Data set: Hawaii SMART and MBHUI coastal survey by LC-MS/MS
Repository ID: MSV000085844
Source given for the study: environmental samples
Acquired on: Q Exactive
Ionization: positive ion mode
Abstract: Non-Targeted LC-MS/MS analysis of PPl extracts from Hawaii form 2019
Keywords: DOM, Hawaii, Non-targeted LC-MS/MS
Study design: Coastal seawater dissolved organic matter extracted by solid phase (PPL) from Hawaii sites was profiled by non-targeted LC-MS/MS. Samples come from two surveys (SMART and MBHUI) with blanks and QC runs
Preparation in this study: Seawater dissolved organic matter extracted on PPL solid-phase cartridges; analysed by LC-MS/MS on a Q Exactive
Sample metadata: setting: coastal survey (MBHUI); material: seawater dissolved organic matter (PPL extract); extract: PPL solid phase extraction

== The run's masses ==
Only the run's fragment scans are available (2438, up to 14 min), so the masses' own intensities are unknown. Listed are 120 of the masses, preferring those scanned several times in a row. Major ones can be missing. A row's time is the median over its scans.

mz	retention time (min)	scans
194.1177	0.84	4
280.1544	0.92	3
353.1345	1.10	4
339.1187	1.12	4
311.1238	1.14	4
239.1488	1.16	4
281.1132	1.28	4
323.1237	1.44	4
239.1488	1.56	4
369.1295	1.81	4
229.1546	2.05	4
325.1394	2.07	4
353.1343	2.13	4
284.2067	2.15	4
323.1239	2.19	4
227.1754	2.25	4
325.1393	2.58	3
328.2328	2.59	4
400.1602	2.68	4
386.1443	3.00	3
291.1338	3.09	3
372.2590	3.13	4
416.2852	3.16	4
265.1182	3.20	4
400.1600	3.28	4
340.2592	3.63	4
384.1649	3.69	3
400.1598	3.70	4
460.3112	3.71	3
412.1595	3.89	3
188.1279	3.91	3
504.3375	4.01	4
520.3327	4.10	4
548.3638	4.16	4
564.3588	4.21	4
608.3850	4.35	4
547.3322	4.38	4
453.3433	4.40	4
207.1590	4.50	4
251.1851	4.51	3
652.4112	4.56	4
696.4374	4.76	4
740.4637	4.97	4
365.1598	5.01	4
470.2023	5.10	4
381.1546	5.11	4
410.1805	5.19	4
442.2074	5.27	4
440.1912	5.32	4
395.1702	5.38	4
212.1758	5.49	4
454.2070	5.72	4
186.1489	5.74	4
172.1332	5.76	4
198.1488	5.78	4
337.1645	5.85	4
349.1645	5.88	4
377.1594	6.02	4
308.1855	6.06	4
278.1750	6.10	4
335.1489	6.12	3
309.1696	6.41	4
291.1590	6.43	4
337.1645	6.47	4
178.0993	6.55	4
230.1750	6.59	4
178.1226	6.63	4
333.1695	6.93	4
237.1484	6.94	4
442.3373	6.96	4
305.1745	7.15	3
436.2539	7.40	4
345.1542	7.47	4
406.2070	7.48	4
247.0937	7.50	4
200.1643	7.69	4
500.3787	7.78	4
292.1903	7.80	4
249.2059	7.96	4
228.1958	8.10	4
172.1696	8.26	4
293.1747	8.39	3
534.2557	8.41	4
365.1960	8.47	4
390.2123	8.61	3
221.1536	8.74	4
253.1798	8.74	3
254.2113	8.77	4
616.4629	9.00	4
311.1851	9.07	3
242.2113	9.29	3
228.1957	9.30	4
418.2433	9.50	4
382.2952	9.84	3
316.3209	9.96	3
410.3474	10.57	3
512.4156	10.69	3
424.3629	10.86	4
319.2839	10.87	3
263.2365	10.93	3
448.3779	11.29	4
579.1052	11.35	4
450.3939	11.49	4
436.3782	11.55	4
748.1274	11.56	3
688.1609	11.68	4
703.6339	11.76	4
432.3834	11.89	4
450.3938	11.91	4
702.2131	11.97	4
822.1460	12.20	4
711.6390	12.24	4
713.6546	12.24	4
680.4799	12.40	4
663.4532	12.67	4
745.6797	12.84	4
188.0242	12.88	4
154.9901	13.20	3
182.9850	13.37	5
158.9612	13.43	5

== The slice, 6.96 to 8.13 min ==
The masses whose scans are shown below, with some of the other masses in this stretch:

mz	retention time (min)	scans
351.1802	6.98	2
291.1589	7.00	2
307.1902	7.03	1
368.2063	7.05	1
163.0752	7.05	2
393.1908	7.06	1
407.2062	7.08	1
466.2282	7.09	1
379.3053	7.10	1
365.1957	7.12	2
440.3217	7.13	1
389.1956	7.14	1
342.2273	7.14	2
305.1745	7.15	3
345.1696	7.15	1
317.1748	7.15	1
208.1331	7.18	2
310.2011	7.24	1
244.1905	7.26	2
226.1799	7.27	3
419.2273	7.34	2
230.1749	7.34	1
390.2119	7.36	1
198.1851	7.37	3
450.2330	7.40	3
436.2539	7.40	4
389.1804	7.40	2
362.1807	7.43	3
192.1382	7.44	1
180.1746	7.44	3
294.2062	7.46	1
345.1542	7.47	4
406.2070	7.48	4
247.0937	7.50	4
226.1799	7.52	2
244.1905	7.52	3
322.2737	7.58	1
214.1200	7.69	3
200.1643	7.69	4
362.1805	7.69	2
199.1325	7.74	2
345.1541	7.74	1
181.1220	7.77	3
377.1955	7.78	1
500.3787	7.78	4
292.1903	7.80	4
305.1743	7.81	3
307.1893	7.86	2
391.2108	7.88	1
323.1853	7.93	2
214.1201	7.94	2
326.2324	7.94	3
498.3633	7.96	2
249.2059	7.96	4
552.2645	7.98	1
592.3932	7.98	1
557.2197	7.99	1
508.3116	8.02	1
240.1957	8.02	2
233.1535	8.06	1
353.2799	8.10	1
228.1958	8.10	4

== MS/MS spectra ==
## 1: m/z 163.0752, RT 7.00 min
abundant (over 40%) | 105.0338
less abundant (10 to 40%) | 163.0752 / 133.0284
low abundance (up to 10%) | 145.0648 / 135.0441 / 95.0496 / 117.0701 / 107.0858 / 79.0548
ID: Composition C10H11O2+; not identified further. Confidence 1.00.
Assigned peaks: m/z 95.0496 C6H7O+ loss of C4H4O; m/z 105.0338 C7H5O+ loss of C3H6O; m/z 117.0701 C9H9+ loss of CH2O2; m/z 133.0284 C8H5O2+ loss of C2H6; m/z 135.0441 C8H7O2+ loss of C2H4; m/z 145.0648 C10H9O+ loss of H2O; m/z 163.0752 C10H11O2+ precursor

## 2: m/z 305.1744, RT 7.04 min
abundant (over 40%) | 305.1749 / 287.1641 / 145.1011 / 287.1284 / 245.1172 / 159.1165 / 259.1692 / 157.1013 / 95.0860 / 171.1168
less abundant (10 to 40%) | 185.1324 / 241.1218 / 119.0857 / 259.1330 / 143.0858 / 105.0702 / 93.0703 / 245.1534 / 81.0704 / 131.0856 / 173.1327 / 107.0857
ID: Composition C18H25O4+; not identified further. Confidence 1.00.
Assigned peaks: m/z 81.0704 C6H9+; m/z 93.0703 C7H9+; m/z 95.0860 C7H11+; m/z 105.0702 C8H9+; m/z 107.0857 C8H11+ loss of C10H14O4; m/z 119.0857 C9H11+ loss of C9H14O4; m/z 131.0856 C10H11+ loss of C8H14O4; m/z 143.0858 C11H11+ loss of C7H14O4; m/z 145.1011 C11H13+ loss of C7H12O4; m/z 157.1013 C12H13+ loss of C6H12O4; m/z 159.1165 C12H15+ loss of C6H10O4; m/z 171.1168 C13H15+ loss of C5H10O4; m/z 173.1327 C13H17+ loss of C5H8O4; m/z 185.1324 C14H17+ loss of C4H8O4; m/z 241.1218 C16H17O2+; m/z 245.1172 C15H17O3+ loss of C3H8O; m/z 245.1534 C16H21O2+ loss of C2H4O2; m/z 259.1330 C16H19O3+ loss of C2H6O; m/z 259.1692 C17H23O2+ loss of CH2O2; m/z 287.1641 C18H23O3+ loss of H2O; m/z 305.1749 C18H25O4+ precursor

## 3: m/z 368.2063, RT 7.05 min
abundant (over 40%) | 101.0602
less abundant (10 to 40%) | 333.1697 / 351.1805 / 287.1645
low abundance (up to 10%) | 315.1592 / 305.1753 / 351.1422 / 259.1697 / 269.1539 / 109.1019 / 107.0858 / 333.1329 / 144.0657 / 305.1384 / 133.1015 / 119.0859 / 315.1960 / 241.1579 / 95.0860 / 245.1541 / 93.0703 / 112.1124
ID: Likely formula C19H26O6 ([M+NH4]+, ion C19H30NO6+). Confidence 0.95.
Assigned peaks: m/z 101.0602 C5H9O2+; m/z 259.1697 C17H23O2+ loss of C2H7NO4; m/z 269.1539 C18H21O2+; m/z 287.1645 C18H23O3+; m/z 305.1753 C18H25O4+ loss of CH5NO2; m/z 315.1592 C19H23O4+ loss of 2 H2O + NH3; m/z 333.1697 C19H25O5+ loss of H2O + NH3; m/z 351.1805 C19H27O6+ loss of NH3

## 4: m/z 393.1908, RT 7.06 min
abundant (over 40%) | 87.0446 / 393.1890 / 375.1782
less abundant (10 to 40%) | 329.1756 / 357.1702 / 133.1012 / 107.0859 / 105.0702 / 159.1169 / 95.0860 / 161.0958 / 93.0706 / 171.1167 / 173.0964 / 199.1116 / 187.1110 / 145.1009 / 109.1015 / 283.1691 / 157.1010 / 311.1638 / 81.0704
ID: Losses from the precursor: 2 H2O to 357.1702, CH2O2 + H2O to 329.1756. Low-mass fragments fit 171.1167 C13H15+, 159.1169 C12H15+, 157.1010 C12H13+, 145.1009 C11H13+, 133.1012 C10H13+, 109.1015 C8H13+, 107.0859 C8H11+, 105.0702 C8H9+, 95.0860 C7H11+, 93.0706 C7H9+, 87.0446 C4H7O2+, 81.0704 C6H9+. Formula: undetermined. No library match.

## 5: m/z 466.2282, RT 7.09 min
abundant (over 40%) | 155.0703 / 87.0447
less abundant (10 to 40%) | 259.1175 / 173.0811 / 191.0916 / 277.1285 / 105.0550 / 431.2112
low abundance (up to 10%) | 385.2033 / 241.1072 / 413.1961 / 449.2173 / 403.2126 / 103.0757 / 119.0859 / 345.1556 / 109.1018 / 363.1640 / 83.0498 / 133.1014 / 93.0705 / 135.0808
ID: Likely CC(O)CC(=O)OC(C)CC(=O)OC(C)CC(=O)OC(C)CC(=O)OC(C)CC(=O)O (C20H32O11, [M+NH4]+). Confidence 0.71.
Assigned peaks: m/z 83.0498 C5H7O+; m/z 87.0447 C4H7O2+; m/z 93.0705 C7H9+; m/z 103.0757 C5H11O2+; m/z 105.0550 C4H9O3+; m/z 109.1018 C8H13+; m/z 119.0859 C9H11+; m/z 133.1014 C10H13+; m/z 135.0808 C9H11O+; m/z 155.0703 C8H11O3+; m/z 173.0811 C8H13O4+; m/z 191.0916 C8H15O5+; m/z 241.1072 C12H17O5+; m/z 259.1175 C12H19O6+; m/z 277.1285 C12H21O7+ loss of C8H15NO4; m/z 345.1556 C16H25O8+ loss of C4H11NO3
Structure candidates for C20H32O11 [M+NH4]+, most likely first: CC(O)CC(=O)OC(C)CC(=O)OC(C)CC(=O)OC(C)CC(=O)OC(C)CC(=O)O, p=0.71; other, p=0.29

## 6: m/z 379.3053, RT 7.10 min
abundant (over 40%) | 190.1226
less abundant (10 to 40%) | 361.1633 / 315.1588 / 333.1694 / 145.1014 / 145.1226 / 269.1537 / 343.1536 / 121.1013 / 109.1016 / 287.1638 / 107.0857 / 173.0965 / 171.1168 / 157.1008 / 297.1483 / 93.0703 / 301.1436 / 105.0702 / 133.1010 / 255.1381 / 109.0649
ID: Ion formula probably C20H43O6+. The call may need more than this one scan.

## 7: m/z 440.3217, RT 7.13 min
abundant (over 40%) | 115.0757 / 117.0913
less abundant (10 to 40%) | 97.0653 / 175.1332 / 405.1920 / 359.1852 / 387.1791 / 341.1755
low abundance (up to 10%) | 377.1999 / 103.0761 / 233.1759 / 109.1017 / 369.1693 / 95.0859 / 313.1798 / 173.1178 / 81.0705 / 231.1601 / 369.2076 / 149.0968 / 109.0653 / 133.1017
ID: Likely formula C21H42O8 ([M+NH4]+, ion C21H46NO8+). Confidence 0.94.
Assigned peaks: m/z 81.0705 C6H9+; m/z 95.0859 C7H11+; m/z 97.0653 C6H9O+; m/z 103.0761 C5H11O2+; m/z 109.0653 C7H9O+; m/z 109.1017 C8H13+; m/z 115.0757 C6H11O2+; m/z 117.0913 C6H13O2+; m/z 133.1017 C10H13+; m/z 149.0968 C10H13O+; m/z 173.1178 C9H17O3+; m/z 175.1332 C9H19O3+; m/z 231.1601 C12H23O4+; m/z 233.1759 C12H25O4+

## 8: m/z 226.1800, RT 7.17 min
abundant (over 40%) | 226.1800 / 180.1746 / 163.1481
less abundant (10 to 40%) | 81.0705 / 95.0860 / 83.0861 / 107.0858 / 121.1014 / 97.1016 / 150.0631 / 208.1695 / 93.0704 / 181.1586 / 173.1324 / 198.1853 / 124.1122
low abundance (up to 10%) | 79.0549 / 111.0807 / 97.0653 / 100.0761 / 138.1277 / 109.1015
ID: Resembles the [M+H-H2O]+ spectrum of Brassylic acid (O=C(O)CCCCCCCCCCCC(=O)O, m/z 227.1642); the precursor differs by +HN -O. Ion formula C13H24NO2+. The link is tentative.
Assigned peaks: m/z 79.0549 C6H7+ loss of C7H17NO2; m/z 81.0705 C6H9+ loss of C7H15NO2; m/z 83.0861 C6H11+ loss of C7H13NO2; m/z 93.0704 C7H9+ loss of C6H15NO2; m/z 95.0860 C7H11+ loss of C6H13NO2; m/z 97.0653 C6H9O+ loss of C7H15NO; m/z 97.1016 C7H13+ loss of C6H11NO2; m/z 100.0761 C5H10NO+ loss of C8H14O; m/z 107.0858 C8H11+ loss of C5H13NO2; m/z 109.1015 C8H13+ loss of C5H11NO2; m/z 111.0807 C7H11O+ loss of C6H13NO; m/z 121.1014 C9H13+ loss of C4H11NO2; m/z 124.1122 C8H14N+ loss of C5H10O2; m/z 138.1277 C9H16N+ loss of C4H8O2; m/z 163.1481 C12H19+ loss of CH5NO2; m/z 173.1324 C13H17+ loss of 2 H2O + NH3; m/z 180.1746 C12H22N+ loss of CH2O2; m/z 181.1586 C12H21O+ loss of CH3NO; m/z 208.1695 C13H22NO+ loss of H2O; m/z 226.1800 C13H24NO2+ precursor

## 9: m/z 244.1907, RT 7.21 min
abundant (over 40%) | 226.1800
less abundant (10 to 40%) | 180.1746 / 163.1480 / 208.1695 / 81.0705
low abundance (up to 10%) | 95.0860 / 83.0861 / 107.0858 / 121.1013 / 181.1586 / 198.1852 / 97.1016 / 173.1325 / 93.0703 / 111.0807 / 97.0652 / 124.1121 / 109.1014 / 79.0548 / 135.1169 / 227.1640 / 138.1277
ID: Likely formula C13H25NO3 ([M+H]+, ion C13H26NO3+). Confidence 0.99.
Assigned peaks: m/z 81.0705 C6H9+ loss of C7H17NO3; m/z 83.0861 C6H11+ loss of C7H15NO3; m/z 95.0860 C7H11+ loss of C6H15NO3; m/z 97.1016 C7H13+ loss of C6H13NO3; m/z 107.0858 C8H11+; m/z 121.1013 C9H13+; m/z 163.1480 C12H19+; m/z 173.1325 C13H17+; m/z 180.1746 C12H22N+ loss of CH2O2 + H2O; m/z 181.1586 C12H21O+ loss of CH5NO2; m/z 198.1852 C12H24NO+ loss of CH2O2; m/z 208.1695 C13H22NO+ loss of 2 H2O; m/z 226.1800 C13H24NO2+ loss of H2O
Structure candidates for C13H25NO3 [M+H]+, most likely first: 13-amino-13-oxotridecanoic acid, NC(=O)CCCCCCCCCCCC(=O)O (in silico), p=0.21; other, p=0.79

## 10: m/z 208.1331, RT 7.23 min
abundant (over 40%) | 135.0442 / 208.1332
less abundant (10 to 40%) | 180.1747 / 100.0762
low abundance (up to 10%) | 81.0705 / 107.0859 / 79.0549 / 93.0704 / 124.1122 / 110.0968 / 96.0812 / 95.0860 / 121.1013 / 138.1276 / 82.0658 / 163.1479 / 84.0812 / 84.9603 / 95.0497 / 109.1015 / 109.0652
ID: Composition C12H18NO2+; not identified further. Confidence 1.00. Class: Benzene and substituted derivatives.
Assigned peaks: m/z 79.0549 C6H7+ loss of C6H11NO2; m/z 81.0705 C6H9+ loss of C6H9NO2; m/z 93.0704 C7H9+ loss of C5H9NO2; m/z 95.0860 C7H11+ loss of C5H7NO2; m/z 96.0812 C6H10N+ loss of C6H8O2; m/z 100.0762 C5H10NO+ loss of C7H8O; m/z 107.0859 C8H11+ loss of C4H7NO2; m/z 110.0968 C7H12N+ loss of C5H6O2; m/z 121.1013 C9H13+ loss of C3H5NO2; m/z 124.1122 C8H14N+ loss of C4H4O2; m/z 135.0442 C8H7O2+ loss of C4H11N; m/z 138.1276 C9H16N+ loss of C3H2O2; m/z 208.1332 C12H18NO2+ precursor

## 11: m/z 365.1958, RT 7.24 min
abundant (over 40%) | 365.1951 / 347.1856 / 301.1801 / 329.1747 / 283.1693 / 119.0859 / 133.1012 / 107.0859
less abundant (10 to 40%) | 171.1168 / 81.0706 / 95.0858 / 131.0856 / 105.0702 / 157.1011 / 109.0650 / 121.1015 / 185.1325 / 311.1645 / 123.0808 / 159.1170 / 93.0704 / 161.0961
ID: Composition C20H29O6+; not identified further. Confidence 1.00.
Assigned peaks: m/z 81.0706 C6H9+; m/z 93.0704 C7H9+; m/z 95.0858 C7H11+; m/z 105.0702 C8H9+; m/z 107.0859 C8H11+; m/z 109.0650 C7H9O+; m/z 119.0859 C9H11+; m/z 121.1015 C9H13+; m/z 123.0808 C8H11O+; m/z 131.0856 C10H11+; m/z 133.1012 C10H13+; m/z 157.1011 C12H13+; m/z 159.1170 C12H15+; m/z 161.0961 C11H13O+; m/z 171.1168 C13H15+ loss of C7H14O6; m/z 185.1325 C14H17+ loss of C6H12O6; m/z 283.1693 C19H23O2+; m/z 301.1801 C19H25O3+ loss of CH2O2 + H2O; m/z 311.1645 C20H23O3+ loss of 3 H2O; m/z 329.1747 C20H25O4+ loss of 2 H2O; m/z 347.1856 C20H27O5+ loss of H2O; m/z 365.1951 C20H29O6+ precursor

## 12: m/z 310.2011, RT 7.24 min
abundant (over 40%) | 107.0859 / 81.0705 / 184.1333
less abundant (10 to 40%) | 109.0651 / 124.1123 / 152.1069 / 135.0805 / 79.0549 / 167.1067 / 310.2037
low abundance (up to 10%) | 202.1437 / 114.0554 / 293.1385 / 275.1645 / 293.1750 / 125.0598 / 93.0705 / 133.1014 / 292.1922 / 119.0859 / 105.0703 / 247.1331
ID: Composition C17H28NO4+; not identified further. Confidence 1.00.
Assigned peaks: m/z 79.0549 C6H7+; m/z 81.0705 C6H9+; m/z 93.0705 C7H9+; m/z 105.0703 C8H9+; m/z 107.0859 C8H11+; m/z 109.0651 C7H9O+; m/z 114.0554 C5H8NO2+ loss of C12H20O2; m/z 119.0859 C9H11+ loss of C8H17NO4; m/z 124.1123 C8H14N+ loss of C9H14O4; m/z 125.0598 C7H9O2+ loss of C10H19NO2; m/z 133.1014 C10H13+ loss of C7H15NO4; m/z 135.0805 C9H11O+ loss of C8H17NO3; m/z 152.1069 C9H14NO+ loss of C8H14O3; m/z 167.1067 C10H15O2+ loss of C7H13NO2; m/z 184.1333 C10H18NO2+ loss of C7H10O2; m/z 202.1437 C10H20NO3+ loss of C7H8O; m/z 247.1331 C15H19O3+; m/z 275.1645 C17H23O3+ loss of H2O + NH3; m/z 292.1922 C17H26NO3+ loss of H2O; m/z 293.1750 C17H25O4+ loss of NH3; m/z 310.2037 C17H28NO4+ precursor

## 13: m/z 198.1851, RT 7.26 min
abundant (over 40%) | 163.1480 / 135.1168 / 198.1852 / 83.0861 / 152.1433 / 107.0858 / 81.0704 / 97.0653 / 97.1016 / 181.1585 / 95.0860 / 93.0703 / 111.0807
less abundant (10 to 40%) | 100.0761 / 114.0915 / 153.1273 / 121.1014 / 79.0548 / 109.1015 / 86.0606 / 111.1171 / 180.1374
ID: Likely formula C12H23NO ([M+H]+, ion C12H24NO+). Confidence 0.93.
Assigned peaks: m/z 79.0548 C6H7+; m/z 81.0704 C6H9+ loss of C6H15NO; m/z 83.0861 C6H11+ loss of C6H13NO; m/z 86.0606 C4H8NO+ loss of C8H16; m/z 93.0703 C7H9+; m/z 95.0860 C7H11+ loss of C5H13NO; m/z 97.0653 C6H9O+ loss of C6H15N; m/z 97.1016 C7H13+ loss of C5H11NO; m/z 100.0761 C5H10NO+ loss of C7H14; m/z 107.0858 C8H11+; m/z 109.1015 C8H13+ loss of C4H11NO; m/z 111.0807 C7H11O+ loss of C5H13N; m/z 111.1171 C8H15+ loss of C4H9NO; m/z 114.0915 C6H12NO+ loss of C6H12; m/z 121.1014 C9H13+; m/z 135.1168 C10H15+; m/z 152.1433 C10H18N+ loss of C2H6O; m/z 153.1273 C10H17O+ loss of C2H7N; m/z 163.1480 C12H19+ loss of H2O + NH3; m/z 181.1585 C12H21O+ loss of NH3; m/z 198.1852 C12H24NO+ precursor

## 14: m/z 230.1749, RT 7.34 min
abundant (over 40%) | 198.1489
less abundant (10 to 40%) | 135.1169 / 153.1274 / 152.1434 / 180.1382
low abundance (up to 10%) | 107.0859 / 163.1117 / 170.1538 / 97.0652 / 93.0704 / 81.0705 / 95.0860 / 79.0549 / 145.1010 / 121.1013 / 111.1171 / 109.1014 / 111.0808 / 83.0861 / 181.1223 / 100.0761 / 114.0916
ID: Likely formula C12H23NO3 ([M+H]+, ion C12H24NO3+). Confidence 1.00. Class: Fatty Acyls.
Assigned peaks: m/z 79.0549 C6H7+; m/z 81.0705 C6H9+ loss of C6H15NO3; m/z 93.0704 C7H9+; m/z 95.0860 C7H11+ loss of C5H13NO3; m/z 97.0652 C6H9O+ loss of C6H15NO2; m/z 107.0859 C8H11+; m/z 135.1169 C10H15+; m/z 152.1434 C10H18N+ loss of C2H6O3; m/z 153.1274 C10H17O+ loss of C2H7NO2; m/z 163.1117 C11H15O+; m/z 170.1538 C10H20NO+ loss of C2H4O2; m/z 180.1382 C11H18NO+; m/z 198.1489 C11H20NO2+ loss of CH4O

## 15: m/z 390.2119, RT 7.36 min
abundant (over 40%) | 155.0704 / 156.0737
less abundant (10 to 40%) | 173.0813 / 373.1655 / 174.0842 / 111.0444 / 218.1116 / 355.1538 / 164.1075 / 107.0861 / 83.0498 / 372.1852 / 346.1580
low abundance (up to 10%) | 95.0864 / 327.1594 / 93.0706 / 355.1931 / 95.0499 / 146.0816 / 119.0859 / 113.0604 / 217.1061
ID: Likely formula C18H28O8 ([M+NH4]+, ion C18H32NO8+). Confidence 0.94.
Assigned peaks: m/z 83.0498 C5H7O+; m/z 93.0706 C7H9+; m/z 95.0499 C6H7O+; m/z 95.0864 C7H11+; m/z 107.0861 C8H11+; m/z 111.0444 C6H7O2+; m/z 113.0604 C6H9O2+; m/z 119.0859 C9H11+; m/z 155.0704 C8H11O3+; m/z 164.1075 C10H14NO+; m/z 173.0813 C8H13O4+

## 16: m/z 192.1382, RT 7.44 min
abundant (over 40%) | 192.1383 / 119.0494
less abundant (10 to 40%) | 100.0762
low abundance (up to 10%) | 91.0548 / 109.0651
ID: [M+H]+ of C12H17NO: DEET, CCN(CC)C(=O)c1cccc(C)c1, or an isomer much like it. Confidence 0.94. Class: Benzene and substituted derivatives.
Assigned peaks: m/z 91.0548 C7H7+ loss of C5H11NO; m/z 100.0762 C5H10NO+ loss of C7H8; m/z 119.0494 C8H7O+ loss of C4H11N; m/z 192.1383 C12H18NO+ precursor
Structure candidates for C12H17NO [M+H]+, most likely first: DEET, CCN(CC)C(=O)c1cccc(C)c1, p=0.47; other, p=0.53

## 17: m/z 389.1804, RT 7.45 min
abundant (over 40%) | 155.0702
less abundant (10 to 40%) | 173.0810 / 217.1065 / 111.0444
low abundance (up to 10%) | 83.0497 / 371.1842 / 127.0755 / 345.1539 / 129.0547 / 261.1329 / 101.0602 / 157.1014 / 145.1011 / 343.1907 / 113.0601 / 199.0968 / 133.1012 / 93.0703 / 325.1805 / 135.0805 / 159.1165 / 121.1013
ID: [M+H]+ of C18H28O9; a weak lead is 1,4,7,14,17-pentaoxacyclotricosane-8,13,18,23-tetrone, O=C1CCCCC(=O)OCCOC(=O)CCCCC(=O)OCCOCCO1 or something close to it. Confidence 0.51.
Assigned peaks: m/z 83.0497 C5H7O+; m/z 111.0444 C6H7O2+; m/z 127.0755 C7H11O2+; m/z 129.0547 C6H9O3+; m/z 155.0702 C8H11O3+; m/z 173.0810 C8H13O4+; m/z 261.1329 C12H21O6+ loss of C6H8O3
Structure candidates, most likely first: 1,4,7,14,17-pentaoxacyclotricosane-8,13,18,23-tetrone, O=C1CCCCC(=O)OCCOC(=O)CCCCC(=O)OCCOCCO1 as [M+H]+, p=0.22; O=C(CCCCC(=O)OCCOC(=O)CCCCC(=O)OCCO)OCCO as [M+H-H2O]+, p=0.05; O=C(O)CCCCC(=O)OCCOCCOCCOC(=O)CCCCC(=O)O as [M+H-H2O]+, p=0.04; other, p=0.69

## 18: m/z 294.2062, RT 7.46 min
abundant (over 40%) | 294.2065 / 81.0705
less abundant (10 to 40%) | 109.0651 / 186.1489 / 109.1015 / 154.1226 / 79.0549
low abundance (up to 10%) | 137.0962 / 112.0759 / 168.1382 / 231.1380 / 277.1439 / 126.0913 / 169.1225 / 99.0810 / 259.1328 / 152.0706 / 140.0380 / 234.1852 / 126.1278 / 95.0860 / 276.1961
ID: Composition C17H28NO3+; not identified further. Confidence 0.99.
Assigned peaks: m/z 79.0549 C6H7+; m/z 81.0705 C6H9+; m/z 99.0810 C6H11O+ loss of C11H17NO2; m/z 109.0651 C7H9O+ loss of C10H19NO2; m/z 109.1015 C8H13+ loss of C9H15NO3; m/z 112.0759 C6H10NO+ loss of C11H18O2; m/z 126.0913 C7H12NO+ loss of C10H16O2; m/z 137.0962 C9H13O+ loss of C8H15NO2; m/z 152.0706 C8H10NO2+ loss of C9H18O; m/z 154.1226 C9H16NO+ loss of C8H12O2; m/z 168.1382 C10H18NO+ loss of C7H10O2; m/z 169.1225 C10H17O2+ loss of C7H11NO; m/z 186.1489 C10H20NO2+ loss of C7H8O; m/z 231.1380 C15H19O2+; m/z 294.2065 C17H28NO3+ precursor

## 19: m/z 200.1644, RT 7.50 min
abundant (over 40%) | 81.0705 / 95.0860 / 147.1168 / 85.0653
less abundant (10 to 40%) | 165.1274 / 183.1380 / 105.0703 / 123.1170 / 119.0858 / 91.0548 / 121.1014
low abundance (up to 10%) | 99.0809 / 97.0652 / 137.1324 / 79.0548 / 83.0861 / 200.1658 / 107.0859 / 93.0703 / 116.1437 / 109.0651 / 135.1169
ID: Composition C11H22NO2+; not identified further. Confidence 0.96.
Assigned peaks: m/z 79.0548 C6H7+; m/z 81.0705 C6H9+ loss of C5H13NO2; m/z 83.0861 C6H11+ loss of C5H11NO2; m/z 85.0653 C5H9O+ loss of C6H13NO; m/z 91.0548 C7H7+; m/z 93.0703 C7H9+; m/z 95.0860 C7H11+ loss of C4H11NO2; m/z 97.0652 C6H9O+ loss of C5H13NO; m/z 99.0809 C6H11O+ loss of C5H11NO; m/z 105.0703 C8H9+; m/z 107.0859 C8H11+; m/z 119.0858 C9H11+; m/z 121.1014 C9H13+; m/z 123.1170 C9H15+ loss of C2H7NO2; m/z 137.1324 C10H17+ loss of CH5NO2; m/z 147.1168 C11H15+ loss of 2 H2O + NH3; m/z 165.1274 C11H17O+ loss of H2O + NH3; m/z 183.1380 C11H19O2+ loss of NH3; m/z 200.1658 C11H22NO2+ precursor

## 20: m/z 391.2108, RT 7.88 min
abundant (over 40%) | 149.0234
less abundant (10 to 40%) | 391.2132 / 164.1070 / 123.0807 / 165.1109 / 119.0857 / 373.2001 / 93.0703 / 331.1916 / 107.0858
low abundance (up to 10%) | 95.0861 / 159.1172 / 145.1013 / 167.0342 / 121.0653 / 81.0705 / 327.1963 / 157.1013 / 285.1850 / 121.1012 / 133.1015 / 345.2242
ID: Likely formula C22H30O6 ([M+H]+, ion C22H31O6+). Confidence 0.75.
Assigned peaks: m/z 81.0705 C6H9+; m/z 93.0703 C7H9+; m/z 95.0861 C7H11+; m/z 107.0858 C8H11+; m/z 119.0857 C9H11+; m/z 121.0653 C8H9O+; m/z 121.1012 C9H13+; m/z 123.0807 C8H11O+; m/z 133.1015 C10H13+; m/z 145.1013 C11H13+; m/z 149.0234 C8H5O3+; m/z 157.1013 C12H13+; m/z 159.1172 C12H15+; m/z 167.0342 C8H7O4+; m/z 285.1850 C19H25O2+ loss of C3H6O4; m/z 327.1963 C21H27O3+ loss of CH2O2 + H2O; m/z 331.1916 C20H27O4+ loss of C2H4O2; m/z 391.2132 C22H31O6+ precursor

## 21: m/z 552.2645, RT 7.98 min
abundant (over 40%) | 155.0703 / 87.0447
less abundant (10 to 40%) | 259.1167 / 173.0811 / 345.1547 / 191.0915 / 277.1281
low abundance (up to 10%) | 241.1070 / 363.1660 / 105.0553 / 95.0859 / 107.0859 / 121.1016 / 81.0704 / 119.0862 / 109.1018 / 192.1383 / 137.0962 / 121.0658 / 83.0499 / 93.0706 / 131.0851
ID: Likely CC(O)CC(=O)OC(C)CC(=O)OC(C)CC(=O)OC(C)CC(=O)OC(C)CC(=O)OC(C)CC(=O)O (C24H38O13, [M+NH4]+). Confidence 0.74.
Assigned peaks: m/z 87.0447 C4H7O2+; m/z 95.0859 C7H11+; m/z 105.0553 C4H9O3+; m/z 107.0859 C8H11+; m/z 155.0703 C8H11O3+; m/z 173.0811 C8H13O4+; m/z 191.0915 C8H15O5+; m/z 241.1070 C12H17O5+; m/z 277.1281 C12H21O7+; m/z 345.1547 C16H25O8+; m/z 363.1660 C16H27O9+ loss of C8H15NO4
Structure candidates for C24H38O13 [M+NH4]+, most likely first: CC(O)CC(=O)OC(C)CC(=O)OC(C)CC(=O)OC(C)CC(=O)OC(C)CC(=O)OC(C)CC(=O)O, p=0.74; other, p=0.26

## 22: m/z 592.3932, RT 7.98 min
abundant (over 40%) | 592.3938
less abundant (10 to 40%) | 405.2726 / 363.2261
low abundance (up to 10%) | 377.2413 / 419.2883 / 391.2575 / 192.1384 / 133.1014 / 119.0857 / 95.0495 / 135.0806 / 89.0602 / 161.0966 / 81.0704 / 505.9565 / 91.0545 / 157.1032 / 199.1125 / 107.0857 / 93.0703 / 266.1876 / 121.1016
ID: Low-mass fragments fit 135.0806 C9H11O+, 133.1014 C10H13+, 121.1016 C9H13+, 119.0857 C9H11+, 107.0857 C8H11+, 95.0495 C6H7O+, 93.0703 C7H9+, 91.0545 C7H7+, 89.0602 C4H9O2+, 81.0704 C6H9+. Formula: undetermined. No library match.

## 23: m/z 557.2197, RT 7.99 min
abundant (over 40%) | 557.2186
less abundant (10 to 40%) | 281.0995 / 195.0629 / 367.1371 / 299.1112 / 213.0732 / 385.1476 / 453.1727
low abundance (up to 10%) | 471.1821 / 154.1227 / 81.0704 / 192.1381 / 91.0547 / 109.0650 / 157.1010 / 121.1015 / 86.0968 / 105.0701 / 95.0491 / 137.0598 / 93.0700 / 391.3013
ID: Elutes with scan 21, and the two masses fit one molecule, C24H38O13, as [M+NH4]+ there and [M+Na]+ here. Likely CC(O)CC(=O)OC(C)CC(=O)OC(C)CC(=O)OC(C)CC(=O)OC(C)CC(=O)OC(C)CC(=O)O (C24H38O13, [M+Na]+). Confidence 0.77.
Assigned peaks: m/z 81.0704 C6H9+; m/z 91.0547 C7H7+; m/z 93.0700 C7H9+; m/z 95.0491 C6H7O+; m/z 105.0701 C8H9+; m/z 109.0650 C7H9O+; m/z 121.1015 C9H13+; m/z 137.0598 C8H9O2+; m/z 157.1010 C12H13+; m/z 195.0629 C8H12NaO4+; m/z 213.0732 C8H14NaO5+; m/z 281.0995 C12H18NaO6+; m/z 299.1112 C12H20NaO7+; m/z 367.1371 C16H24NaO8+ loss of C8H14O5; m/z 385.1476 C16H26NaO9+ loss of C8H12O4; m/z 453.1727 C20H30NaO10+ loss of C4H8O3; m/z 557.2186 C24H38NaO13+ precursor
Structure candidates for C24H38O13 [M+Na]+, most likely first: CC(O)CC(=O)OC(C)CC(=O)OC(C)CC(=O)OC(C)CC(=O)OC(C)CC(=O)OC(C)CC(=O)O, p=0.77; other, p=0.23

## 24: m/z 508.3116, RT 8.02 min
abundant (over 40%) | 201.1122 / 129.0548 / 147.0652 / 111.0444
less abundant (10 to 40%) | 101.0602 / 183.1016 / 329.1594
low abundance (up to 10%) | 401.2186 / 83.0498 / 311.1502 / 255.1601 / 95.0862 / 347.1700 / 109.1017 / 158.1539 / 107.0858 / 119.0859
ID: Likely O=C(CCCCC(=O)OCCCCOC(=O)CCCCC(=O)OCCCCO)OCCCCO (C24H42O10, [M+NH4]+). Confidence 0.77.
Assigned peaks: m/z 83.0498 C5H7O+; m/z 101.0602 C5H9O2+; m/z 111.0444 C6H7O2+; m/z 129.0548 C6H9O3+; m/z 147.0652 C6H11O4+; m/z 183.1016 C10H15O3+; m/z 201.1122 C10H17O4+ (*C(=O)CCCCC(=O)OCCCCO)
Structure candidates for C24H42O10 [M+NH4]+, most likely first: O=C(CCCCC(=O)OCCCCOC(=O)CCCCC(=O)OCCCCO)OCCCCO, p=0.77; other, p=0.23

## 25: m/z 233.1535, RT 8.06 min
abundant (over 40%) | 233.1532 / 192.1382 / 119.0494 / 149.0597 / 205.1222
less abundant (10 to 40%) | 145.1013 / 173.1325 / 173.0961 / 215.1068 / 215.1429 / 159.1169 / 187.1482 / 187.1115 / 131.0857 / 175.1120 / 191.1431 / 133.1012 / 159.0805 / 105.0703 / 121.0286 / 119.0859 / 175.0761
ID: Composition C15H21O2+; not identified further. Confidence 1.00.
Assigned peaks: m/z 105.0703 C8H9+ loss of C7H12O2; m/z 119.0494 C8H7O+ loss of C7H14O; m/z 119.0859 C9H11+ loss of C6H10O2; m/z 121.0286 C7H5O2+ loss of C8H16; m/z 131.0857 C10H11+ loss of C5H10O2; m/z 133.1012 C10H13+ loss of C5H8O2; m/z 145.1013 C11H13+ loss of C4H8O2; m/z 149.0597 C9H9O2+ loss of C6H12; m/z 159.0805 C11H11O+ loss of C4H10O; m/z 159.1169 C12H15+ loss of C3H6O2; m/z 173.0961 C12H13O+ loss of C3H8O; m/z 173.1325 C13H17+ loss of C2H4O2; m/z 175.0761 C11H11O2+ loss of C4H10; m/z 175.1120 C12H15O+ loss of C3H6O; m/z 187.1115 C13H15O+ loss of C2H6O; m/z 187.1482 C14H19+ loss of CH2O2; m/z 191.1431 C13H19O+ loss of C2H2O; m/z 205.1222 C13H17O2+ loss of C2H4; m/z 215.1429 C15H19O+ loss of H2O; m/z 233.1532 C15H21O2+ precursor

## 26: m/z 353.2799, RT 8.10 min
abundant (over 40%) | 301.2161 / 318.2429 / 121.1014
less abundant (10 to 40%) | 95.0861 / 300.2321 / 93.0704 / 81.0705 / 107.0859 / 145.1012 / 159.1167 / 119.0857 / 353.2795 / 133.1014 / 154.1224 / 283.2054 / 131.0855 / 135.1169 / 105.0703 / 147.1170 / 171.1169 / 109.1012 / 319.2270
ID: Losses from the precursor: H2O + NH3 to 318.2429. Formula candidates: C20H37N2O3+, score 0.58. If right, neutral C20H36N2O3, [M+H]+. If C20H37N2O3+: fragment formulas: 318.2429 C20H32NO2+, 300.2321 C20H30NO+, 171.1169 C13H15+, 159.1167 C12H15+, 154.1224 C9H16NO+, 147.1170 C11H15+, 145.1012 C11H13+, 135.1169 C10H15+, 133.1014 C10H13+, 131.0855 C10H11+, 121.1014 C9H13+, 119.0857 C9H11+, 109.1012 C8H13+, 107.0859 C8H11+, 105.0703 C8H9+, 95.0861 C7H11+, 93.0704 C7H9+, 81.0705 C6H9+. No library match.

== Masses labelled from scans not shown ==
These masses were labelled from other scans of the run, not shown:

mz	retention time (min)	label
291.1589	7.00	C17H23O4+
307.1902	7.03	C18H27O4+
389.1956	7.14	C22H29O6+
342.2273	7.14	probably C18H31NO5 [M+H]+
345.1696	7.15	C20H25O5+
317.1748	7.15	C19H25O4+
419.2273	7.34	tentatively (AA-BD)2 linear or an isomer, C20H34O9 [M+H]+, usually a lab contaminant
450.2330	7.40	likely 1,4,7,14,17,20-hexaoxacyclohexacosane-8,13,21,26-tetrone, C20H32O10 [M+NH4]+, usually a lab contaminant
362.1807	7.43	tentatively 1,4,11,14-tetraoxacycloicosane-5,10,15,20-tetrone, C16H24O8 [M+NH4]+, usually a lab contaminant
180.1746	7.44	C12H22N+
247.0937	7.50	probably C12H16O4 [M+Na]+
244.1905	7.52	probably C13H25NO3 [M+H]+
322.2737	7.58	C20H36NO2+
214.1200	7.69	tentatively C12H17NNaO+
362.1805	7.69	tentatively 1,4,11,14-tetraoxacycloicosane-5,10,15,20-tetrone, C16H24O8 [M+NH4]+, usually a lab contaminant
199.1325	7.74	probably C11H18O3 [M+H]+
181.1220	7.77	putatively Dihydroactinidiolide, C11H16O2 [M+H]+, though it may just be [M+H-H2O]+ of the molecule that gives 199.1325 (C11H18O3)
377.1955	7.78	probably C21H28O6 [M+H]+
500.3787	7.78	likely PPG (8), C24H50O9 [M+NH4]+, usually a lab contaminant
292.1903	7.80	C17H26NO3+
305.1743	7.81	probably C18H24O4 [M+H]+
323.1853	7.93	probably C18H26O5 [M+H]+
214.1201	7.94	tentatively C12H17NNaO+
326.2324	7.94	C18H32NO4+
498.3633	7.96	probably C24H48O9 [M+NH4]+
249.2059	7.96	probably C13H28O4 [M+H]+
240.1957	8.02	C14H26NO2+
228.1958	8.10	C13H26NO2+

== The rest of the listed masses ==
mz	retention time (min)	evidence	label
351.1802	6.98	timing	probably [M+H]+ of the molecule that gives 368.2063 (C19H26O6)
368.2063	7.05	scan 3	probably C19H26O6 [M+NH4]+
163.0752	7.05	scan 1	C10H11O2+
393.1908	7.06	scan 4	no label
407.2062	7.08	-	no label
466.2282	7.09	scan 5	likely CC(O)CC(=O)OC(C)CC(=O)OC(C)CC(=O)OC(C)CC(=O)OC(C)CC(=O)O, C20H32O11 [M+NH4]+
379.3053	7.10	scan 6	tentatively C20H43O6+
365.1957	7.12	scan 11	C20H29O6+
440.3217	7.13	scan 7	probably C21H42O8 [M+NH4]+
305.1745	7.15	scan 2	C18H25O4+
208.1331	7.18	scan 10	C12H18NO2+
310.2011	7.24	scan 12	C17H28NO4+
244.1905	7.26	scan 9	probably C13H25NO3 [M+H]+
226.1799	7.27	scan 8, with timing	probably [M+H-H2O]+ of the molecule that gives 244.1905 (C13H25NO3)
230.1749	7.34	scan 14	probably C12H23NO3 [M+H]+
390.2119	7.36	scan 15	probably C18H28O8 [M+NH4]+
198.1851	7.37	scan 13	probably C12H23NO [M+H]+
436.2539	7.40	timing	probably [M+NH4]+ of the molecule that gives 419.2273 (tentatively (AA-BD)2 linear or an isomer), usually a lab contaminant
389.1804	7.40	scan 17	tentatively 1,4,7,14,17-pentaoxacyclotricosane-8,13,18,23-tetrone or an isomer, C18H28O9 [M+H]+, usually a lab contaminant
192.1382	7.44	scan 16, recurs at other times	DEET or an isomer, C12H17NO [M+H]+ (perhaps background, or a peak's tail)
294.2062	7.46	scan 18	C17H28NO3+
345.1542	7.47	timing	probably [M+H]+ of the molecule that gives 362.1807 (C16H24O8), usually a lab contaminant
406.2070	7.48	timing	probably [M+NH4]+ of the molecule that gives 389.1804 (C18H28O9), usually a lab contaminant
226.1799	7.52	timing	probably [M+H-H2O]+ of the molecule that gives 244.1905 (C13H25NO3)
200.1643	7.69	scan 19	C11H22NO2+
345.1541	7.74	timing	probably [M+H]+ of the molecule that gives 362.1805 (C16H24O8), usually a lab contaminant
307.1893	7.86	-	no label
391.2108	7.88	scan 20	probably C22H30O6 [M+H]+
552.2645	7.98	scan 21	likely CC(O)CC(=O)OC(C)CC(=O)OC(C)CC(=O)OC(C)CC(=O)OC(C)CC(=O)OC(C)CC(=O)O, C24H38O13 [M+NH4]+, usually a lab contaminant
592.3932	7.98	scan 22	no label
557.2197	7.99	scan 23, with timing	probably [M+Na]+ of the molecule that gives 552.2645 (C24H38O13), usually a lab contaminant
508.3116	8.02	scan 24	likely O=C(CCCCC(=O)OCCCCOC(=O)CCCCC(=O)OCCCCO)OCCCCO, C24H42O10 [M+NH4]+, usually a lab contaminant
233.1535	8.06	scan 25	C15H21O2+
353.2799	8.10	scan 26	no label

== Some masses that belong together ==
- At 7.05 min, 2 masses probably come from one molecule, C19H26O6: 368.2063 [M+NH4]+ and 351.1802 [M+H]+.
- At 7.26 min, 2 masses probably come from one molecule, C13H25NO3: 244.1905 [M+H]+ and 226.1799 [M+H-H2O]+.
- At 7.34 min, 2 masses probably come from one molecule, tentatively (AA-BD)2 linear or an isomer (C20H34O9), usually a lab contaminant: 419.2273 [M+H]+ and 436.2539 [M+NH4]+.
- At 7.40 min, 2 masses probably come from one molecule, tentatively 1,4,7,14,17-pentaoxacyclotricosane-8,13,18,23-tetrone or an isomer (C18H28O9), usually a lab contaminant: 389.1804 [M+H]+ and 406.2070 [M+NH4]+.
- At 7.43 min, 2 masses probably come from one molecule, tentatively 1,4,11,14-tetraoxacycloicosane-5,10,15,20-tetrone (C16H24O8), usually a lab contaminant: 362.1807 [M+NH4]+ and 345.1542 [M+H]+.
- At 7.52 min, 2 masses probably come from one molecule, C13H25NO3: 244.1905 [M+H]+ and 226.1799 [M+H-H2O]+.
- At 7.69 min, 2 masses probably come from one molecule, tentatively 1,4,11,14-tetraoxacycloicosane-5,10,15,20-tetrone (C16H24O8), usually a lab contaminant: 362.1805 [M+NH4]+ and 345.1541 [M+H]+.
- At 7.98 min, 2 masses probably come from one molecule, likely CC(O)CC(=O)OC(C)CC(=O)OC(C)CC(=O)OC(C)CC(=O)OC(C)CC(=O)OC(C)CC(=O)O (C24H38O13), usually a lab contaminant: 552.2645 [M+NH4]+ and 557.2197 [M+Na]+.